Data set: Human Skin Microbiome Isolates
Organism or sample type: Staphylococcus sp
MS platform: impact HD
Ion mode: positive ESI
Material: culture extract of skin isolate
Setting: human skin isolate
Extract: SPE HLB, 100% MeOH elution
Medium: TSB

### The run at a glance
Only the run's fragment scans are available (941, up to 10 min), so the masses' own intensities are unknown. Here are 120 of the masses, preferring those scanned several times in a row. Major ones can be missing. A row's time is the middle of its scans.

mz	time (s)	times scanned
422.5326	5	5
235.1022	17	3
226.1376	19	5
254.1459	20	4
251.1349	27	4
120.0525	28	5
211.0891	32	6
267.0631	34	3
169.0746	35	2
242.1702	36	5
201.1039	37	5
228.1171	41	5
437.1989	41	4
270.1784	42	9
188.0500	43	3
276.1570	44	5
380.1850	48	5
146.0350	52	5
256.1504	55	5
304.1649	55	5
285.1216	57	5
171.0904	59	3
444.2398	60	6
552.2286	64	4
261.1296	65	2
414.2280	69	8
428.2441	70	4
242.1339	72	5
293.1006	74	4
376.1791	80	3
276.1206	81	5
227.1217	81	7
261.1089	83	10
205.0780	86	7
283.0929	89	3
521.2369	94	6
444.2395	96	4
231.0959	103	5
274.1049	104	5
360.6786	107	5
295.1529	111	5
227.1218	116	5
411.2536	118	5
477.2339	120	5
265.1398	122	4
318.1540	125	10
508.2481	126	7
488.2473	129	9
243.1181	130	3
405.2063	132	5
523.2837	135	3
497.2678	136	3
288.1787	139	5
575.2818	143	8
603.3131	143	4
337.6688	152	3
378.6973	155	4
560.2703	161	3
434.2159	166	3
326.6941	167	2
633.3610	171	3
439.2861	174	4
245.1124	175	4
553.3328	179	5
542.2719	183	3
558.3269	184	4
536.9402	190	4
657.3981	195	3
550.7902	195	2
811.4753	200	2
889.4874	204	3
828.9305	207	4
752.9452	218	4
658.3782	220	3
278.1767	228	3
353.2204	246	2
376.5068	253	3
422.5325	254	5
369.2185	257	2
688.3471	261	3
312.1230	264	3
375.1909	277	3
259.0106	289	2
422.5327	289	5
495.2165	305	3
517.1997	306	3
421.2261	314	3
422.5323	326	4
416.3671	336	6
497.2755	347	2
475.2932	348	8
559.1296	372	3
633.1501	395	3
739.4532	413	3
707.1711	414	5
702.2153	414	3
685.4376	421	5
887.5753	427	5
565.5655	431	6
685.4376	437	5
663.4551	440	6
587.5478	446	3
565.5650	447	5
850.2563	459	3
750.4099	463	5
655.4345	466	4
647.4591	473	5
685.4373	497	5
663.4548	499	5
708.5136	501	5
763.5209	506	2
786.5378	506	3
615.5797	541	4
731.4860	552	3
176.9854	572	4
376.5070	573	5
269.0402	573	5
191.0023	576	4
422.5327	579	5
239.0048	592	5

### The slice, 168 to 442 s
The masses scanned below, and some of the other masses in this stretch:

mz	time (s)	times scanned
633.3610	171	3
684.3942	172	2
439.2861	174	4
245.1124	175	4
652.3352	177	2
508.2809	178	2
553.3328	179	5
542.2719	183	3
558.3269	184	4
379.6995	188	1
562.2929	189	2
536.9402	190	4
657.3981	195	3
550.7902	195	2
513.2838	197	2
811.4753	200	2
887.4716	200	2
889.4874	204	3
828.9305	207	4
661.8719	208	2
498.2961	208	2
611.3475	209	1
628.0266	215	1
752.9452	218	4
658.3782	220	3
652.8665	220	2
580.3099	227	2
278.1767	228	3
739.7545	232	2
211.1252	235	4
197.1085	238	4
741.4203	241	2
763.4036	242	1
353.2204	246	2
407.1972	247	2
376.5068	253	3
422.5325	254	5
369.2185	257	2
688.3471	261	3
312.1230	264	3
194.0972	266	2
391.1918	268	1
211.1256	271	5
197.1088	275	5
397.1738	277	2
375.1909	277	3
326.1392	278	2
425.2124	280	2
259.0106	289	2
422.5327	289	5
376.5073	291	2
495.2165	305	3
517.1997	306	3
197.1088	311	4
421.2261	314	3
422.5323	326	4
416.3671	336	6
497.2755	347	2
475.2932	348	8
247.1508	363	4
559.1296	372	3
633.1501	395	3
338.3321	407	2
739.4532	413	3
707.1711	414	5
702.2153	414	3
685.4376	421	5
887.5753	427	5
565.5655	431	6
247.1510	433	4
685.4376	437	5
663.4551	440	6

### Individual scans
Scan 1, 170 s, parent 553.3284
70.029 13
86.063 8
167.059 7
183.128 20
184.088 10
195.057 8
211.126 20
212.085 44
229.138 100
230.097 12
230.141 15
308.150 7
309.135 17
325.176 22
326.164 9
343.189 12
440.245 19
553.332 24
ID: Low-mass fragments fit 70.029 C3H4NO+. No confident formula. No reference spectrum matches.

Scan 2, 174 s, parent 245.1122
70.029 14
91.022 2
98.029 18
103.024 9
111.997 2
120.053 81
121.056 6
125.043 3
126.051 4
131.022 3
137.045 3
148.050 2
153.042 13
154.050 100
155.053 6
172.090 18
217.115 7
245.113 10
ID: Low-mass fragments fit 154.050 C7H8NO3+, 70.029 C3H4NO+. No confident formula. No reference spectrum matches.

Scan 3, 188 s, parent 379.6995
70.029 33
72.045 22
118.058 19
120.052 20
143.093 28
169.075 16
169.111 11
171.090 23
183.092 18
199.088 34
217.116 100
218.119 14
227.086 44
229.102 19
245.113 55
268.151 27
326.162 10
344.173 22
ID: Low-mass fragments fit 143.093 C5H11N4O+, 70.029 C3H4NO+. No confident formula. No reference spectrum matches.

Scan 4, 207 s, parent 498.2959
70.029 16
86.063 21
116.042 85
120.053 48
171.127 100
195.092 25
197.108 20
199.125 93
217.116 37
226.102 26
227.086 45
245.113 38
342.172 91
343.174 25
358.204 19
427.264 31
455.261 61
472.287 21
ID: Low-mass fragments fit 70.029 C3H4NO+. No confident formula. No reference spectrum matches.

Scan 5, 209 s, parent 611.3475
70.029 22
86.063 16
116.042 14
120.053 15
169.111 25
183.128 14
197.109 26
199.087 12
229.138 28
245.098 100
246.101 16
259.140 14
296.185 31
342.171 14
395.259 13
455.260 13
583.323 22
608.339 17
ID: Low-mass fragments fit 70.029 C3H4NO+. No confident formula. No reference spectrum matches.

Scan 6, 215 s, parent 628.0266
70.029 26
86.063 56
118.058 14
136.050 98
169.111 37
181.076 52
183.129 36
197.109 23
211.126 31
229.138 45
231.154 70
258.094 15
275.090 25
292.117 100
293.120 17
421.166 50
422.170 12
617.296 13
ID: Low-mass fragments fit 70.029 C3H4NO+. No confident formula. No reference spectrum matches.

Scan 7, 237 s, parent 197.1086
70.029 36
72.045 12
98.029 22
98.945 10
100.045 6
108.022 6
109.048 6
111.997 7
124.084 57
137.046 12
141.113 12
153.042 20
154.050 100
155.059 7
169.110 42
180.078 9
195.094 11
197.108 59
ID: No confident formula. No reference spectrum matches.

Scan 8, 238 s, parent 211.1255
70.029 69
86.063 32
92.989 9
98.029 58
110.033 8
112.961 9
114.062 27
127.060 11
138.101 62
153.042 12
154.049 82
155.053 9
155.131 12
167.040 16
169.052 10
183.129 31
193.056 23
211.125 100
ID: Neutral losses: CO to 183.129. No confident formula. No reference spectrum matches.

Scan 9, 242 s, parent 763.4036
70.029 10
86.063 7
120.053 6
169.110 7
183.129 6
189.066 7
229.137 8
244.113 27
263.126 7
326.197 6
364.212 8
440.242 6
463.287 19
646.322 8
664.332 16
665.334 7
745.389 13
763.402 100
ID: Low-mass fragments fit 70.029 C3H4NO+. No confident formula. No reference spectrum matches.

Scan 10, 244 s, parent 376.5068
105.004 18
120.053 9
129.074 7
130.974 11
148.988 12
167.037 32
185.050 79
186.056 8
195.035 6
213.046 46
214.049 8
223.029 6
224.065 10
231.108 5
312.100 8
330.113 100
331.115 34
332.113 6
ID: Likely inorganic or metal-containing ion. This scan alone may not settle the call.

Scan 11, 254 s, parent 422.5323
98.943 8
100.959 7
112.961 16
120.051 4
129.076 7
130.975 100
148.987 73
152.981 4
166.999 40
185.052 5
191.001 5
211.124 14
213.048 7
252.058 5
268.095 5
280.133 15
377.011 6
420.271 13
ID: Likely inorganic or metal-containing ion.

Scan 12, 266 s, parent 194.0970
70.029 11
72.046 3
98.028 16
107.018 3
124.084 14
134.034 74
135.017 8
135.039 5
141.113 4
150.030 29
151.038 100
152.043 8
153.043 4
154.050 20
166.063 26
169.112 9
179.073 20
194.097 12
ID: No confident formula. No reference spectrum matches.

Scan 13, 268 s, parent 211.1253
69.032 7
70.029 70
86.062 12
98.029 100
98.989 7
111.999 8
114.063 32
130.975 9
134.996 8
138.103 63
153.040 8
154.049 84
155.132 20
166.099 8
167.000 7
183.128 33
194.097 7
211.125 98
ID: No confident formula. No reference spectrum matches.

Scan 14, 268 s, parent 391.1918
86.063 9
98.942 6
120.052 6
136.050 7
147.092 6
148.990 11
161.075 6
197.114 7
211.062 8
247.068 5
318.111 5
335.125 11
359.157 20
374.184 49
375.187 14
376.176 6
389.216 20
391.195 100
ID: Low-mass fragments fit 147.092 C9H11N2+, 136.050 C6H6N3O+. No confident formula. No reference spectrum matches.

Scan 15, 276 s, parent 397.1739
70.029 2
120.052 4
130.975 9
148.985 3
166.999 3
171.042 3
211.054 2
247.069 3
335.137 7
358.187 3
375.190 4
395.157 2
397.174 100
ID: Ion formula probably C20H26N2NaO5+. This scan alone may not settle the call.
Annotated peaks: 397.174 precursor; 335.137 C18H20N2NaO3+ loss of C2H6O2; 247.069 C10H12N2NaO4+; 171.042 C9H8NaO2+; 70.029 C3H4NO+

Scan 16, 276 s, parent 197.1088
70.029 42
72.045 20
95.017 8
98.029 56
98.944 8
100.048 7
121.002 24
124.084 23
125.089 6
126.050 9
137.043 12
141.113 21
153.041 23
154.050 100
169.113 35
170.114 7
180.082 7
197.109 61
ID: Neutral losses: CO to 169.113. No confident formula. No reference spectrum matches.

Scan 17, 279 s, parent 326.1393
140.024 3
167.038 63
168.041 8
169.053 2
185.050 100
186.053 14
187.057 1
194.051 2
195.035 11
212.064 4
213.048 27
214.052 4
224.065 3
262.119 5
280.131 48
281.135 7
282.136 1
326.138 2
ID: Ion formula probably C19H20NO4+. Much of the strong signal is not assigned to this ion.

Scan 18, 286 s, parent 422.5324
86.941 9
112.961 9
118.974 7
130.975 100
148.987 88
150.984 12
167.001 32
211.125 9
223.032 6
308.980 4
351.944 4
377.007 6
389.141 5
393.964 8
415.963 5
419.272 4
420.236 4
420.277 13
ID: Likely inorganic or metal-containing ion.

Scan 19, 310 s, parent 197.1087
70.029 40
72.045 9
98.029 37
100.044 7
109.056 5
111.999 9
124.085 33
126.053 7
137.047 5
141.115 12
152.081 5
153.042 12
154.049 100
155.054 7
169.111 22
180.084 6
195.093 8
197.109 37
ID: No confident formula. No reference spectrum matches.

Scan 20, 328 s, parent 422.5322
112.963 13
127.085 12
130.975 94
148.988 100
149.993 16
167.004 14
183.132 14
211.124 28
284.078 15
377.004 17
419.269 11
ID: Likely inorganic or metal-containing ion.

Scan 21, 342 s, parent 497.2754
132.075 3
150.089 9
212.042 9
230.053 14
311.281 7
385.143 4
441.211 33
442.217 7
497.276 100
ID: Ion formula probably C26H34N8NaO+. This scan alone may not settle the call.
Annotated peaks: 497.276 precursor; 441.211 C22H26N8NaO+ loss of C4H8; 212.042 C7H5N6NaO+•; 150.089 C7H13NNaO+

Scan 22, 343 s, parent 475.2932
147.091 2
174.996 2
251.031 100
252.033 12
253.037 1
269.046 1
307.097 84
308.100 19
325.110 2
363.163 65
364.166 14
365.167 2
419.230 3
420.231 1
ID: Ion formula probably C26H35N8O+. Another ion of the same compound would help confirm this. Much of the strong signal is not assigned to this ion.

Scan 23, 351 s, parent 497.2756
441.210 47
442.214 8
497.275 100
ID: Ion formula probably C27H37N4O5+. This scan alone may not settle the call.

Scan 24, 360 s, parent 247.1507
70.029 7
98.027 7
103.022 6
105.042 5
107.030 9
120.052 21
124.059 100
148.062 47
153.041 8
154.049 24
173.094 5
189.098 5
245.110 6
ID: No confident formula. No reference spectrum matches.

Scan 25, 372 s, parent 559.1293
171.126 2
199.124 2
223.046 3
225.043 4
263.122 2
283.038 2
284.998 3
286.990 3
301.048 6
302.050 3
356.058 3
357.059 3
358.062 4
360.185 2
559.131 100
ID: Ion formula probably C26H25ClN6NaO3S+. This scan alone may not settle the call.
Annotated peaks: 559.131 precursor; 357.059 C22H13O3S+; 223.046 C6H9ClN6Na+
Chance of each structure for C26H25ClN6O3S [M+Na]+: N#CCCN(C1CCCC1)S(=O)(=O)c1ccc(Nc2ncc3c(n2)-c2ccc(Cl)cc2NC(=O)C3)cc1: 0.08; [C-]#[N+]CCN(C1CCCC1)S(=O)(=O)c1ccc(Nc2ncc3c(n2)-c2ccc(Cl)cc2NC(=O)C3)cc1: 0.03; none of these: 0.89

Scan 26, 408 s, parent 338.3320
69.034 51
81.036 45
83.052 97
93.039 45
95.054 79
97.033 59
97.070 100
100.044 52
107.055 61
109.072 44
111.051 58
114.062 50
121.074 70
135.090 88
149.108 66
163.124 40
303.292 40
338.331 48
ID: Low-mass fragments fit 69.034 C4H5O+. No confident formula. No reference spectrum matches.

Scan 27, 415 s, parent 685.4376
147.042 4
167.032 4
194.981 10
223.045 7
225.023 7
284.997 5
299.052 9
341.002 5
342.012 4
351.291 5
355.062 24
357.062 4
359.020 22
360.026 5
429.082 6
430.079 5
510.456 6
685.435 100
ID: Ion formula probably C42H63NaO4P+. Another ion of the same compound would help confirm this.

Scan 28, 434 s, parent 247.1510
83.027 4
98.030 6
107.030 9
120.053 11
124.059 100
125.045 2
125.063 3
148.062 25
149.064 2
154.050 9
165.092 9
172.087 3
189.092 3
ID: No confident formula. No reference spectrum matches.

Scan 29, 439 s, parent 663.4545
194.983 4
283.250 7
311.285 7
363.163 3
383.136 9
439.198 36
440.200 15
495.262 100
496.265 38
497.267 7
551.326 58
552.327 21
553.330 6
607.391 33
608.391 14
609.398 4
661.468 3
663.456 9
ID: The ion is C42H64O4P+. This scan alone may not settle the call.

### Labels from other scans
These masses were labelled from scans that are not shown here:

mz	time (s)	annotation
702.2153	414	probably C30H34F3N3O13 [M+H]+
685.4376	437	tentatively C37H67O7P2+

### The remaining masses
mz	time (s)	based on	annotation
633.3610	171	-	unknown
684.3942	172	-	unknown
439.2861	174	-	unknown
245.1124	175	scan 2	unknown
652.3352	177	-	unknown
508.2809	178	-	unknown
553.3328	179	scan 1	unknown
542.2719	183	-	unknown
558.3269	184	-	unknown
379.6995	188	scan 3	unknown
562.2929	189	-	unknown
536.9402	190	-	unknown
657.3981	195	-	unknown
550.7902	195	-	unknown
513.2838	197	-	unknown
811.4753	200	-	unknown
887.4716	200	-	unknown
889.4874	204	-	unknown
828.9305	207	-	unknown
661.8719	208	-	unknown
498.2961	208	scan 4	unknown
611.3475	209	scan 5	unknown
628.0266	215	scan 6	unknown
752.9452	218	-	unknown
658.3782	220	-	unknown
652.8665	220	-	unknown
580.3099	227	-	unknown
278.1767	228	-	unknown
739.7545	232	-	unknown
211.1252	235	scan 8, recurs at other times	unknown (perhaps background, or a peak's tail)
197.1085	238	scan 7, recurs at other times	unknown (perhaps background, or a peak's tail)
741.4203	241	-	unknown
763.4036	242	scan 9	unknown
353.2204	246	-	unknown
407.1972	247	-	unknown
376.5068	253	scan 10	probably an inorganic or metal-containing ion
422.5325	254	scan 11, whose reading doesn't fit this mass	unknown
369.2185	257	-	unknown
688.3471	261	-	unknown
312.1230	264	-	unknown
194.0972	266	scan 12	unknown
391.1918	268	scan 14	unknown
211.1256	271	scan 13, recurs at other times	unknown (perhaps background, or a peak's tail)
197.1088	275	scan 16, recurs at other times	unknown (perhaps background, or a peak's tail)
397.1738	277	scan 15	tentatively C20H26N2NaO5+
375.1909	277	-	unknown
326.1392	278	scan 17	tentatively C19H20NO4+ (the spectrum may be mixed)
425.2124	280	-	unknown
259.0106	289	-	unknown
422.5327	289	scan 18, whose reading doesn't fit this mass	unknown
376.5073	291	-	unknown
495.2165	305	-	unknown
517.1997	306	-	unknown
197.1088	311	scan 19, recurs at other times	unknown (perhaps background, or a peak's tail)
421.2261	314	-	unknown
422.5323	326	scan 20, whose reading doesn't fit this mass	unknown
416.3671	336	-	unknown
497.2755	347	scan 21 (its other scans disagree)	tentatively C26H34N8NaO+
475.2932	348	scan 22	tentatively C26H35N8O+ (the spectrum may be mixed)
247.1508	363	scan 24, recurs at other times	unknown (perhaps background, or a peak's tail)
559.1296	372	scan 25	tentatively C26H25ClN6NaO3S+
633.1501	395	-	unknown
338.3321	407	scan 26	unknown
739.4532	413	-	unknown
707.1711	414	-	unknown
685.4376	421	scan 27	tentatively C42H63NaO4P+
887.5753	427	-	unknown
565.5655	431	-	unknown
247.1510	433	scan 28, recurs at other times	unknown (perhaps background, or a peak's tail)
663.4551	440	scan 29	probably C42H64O4P+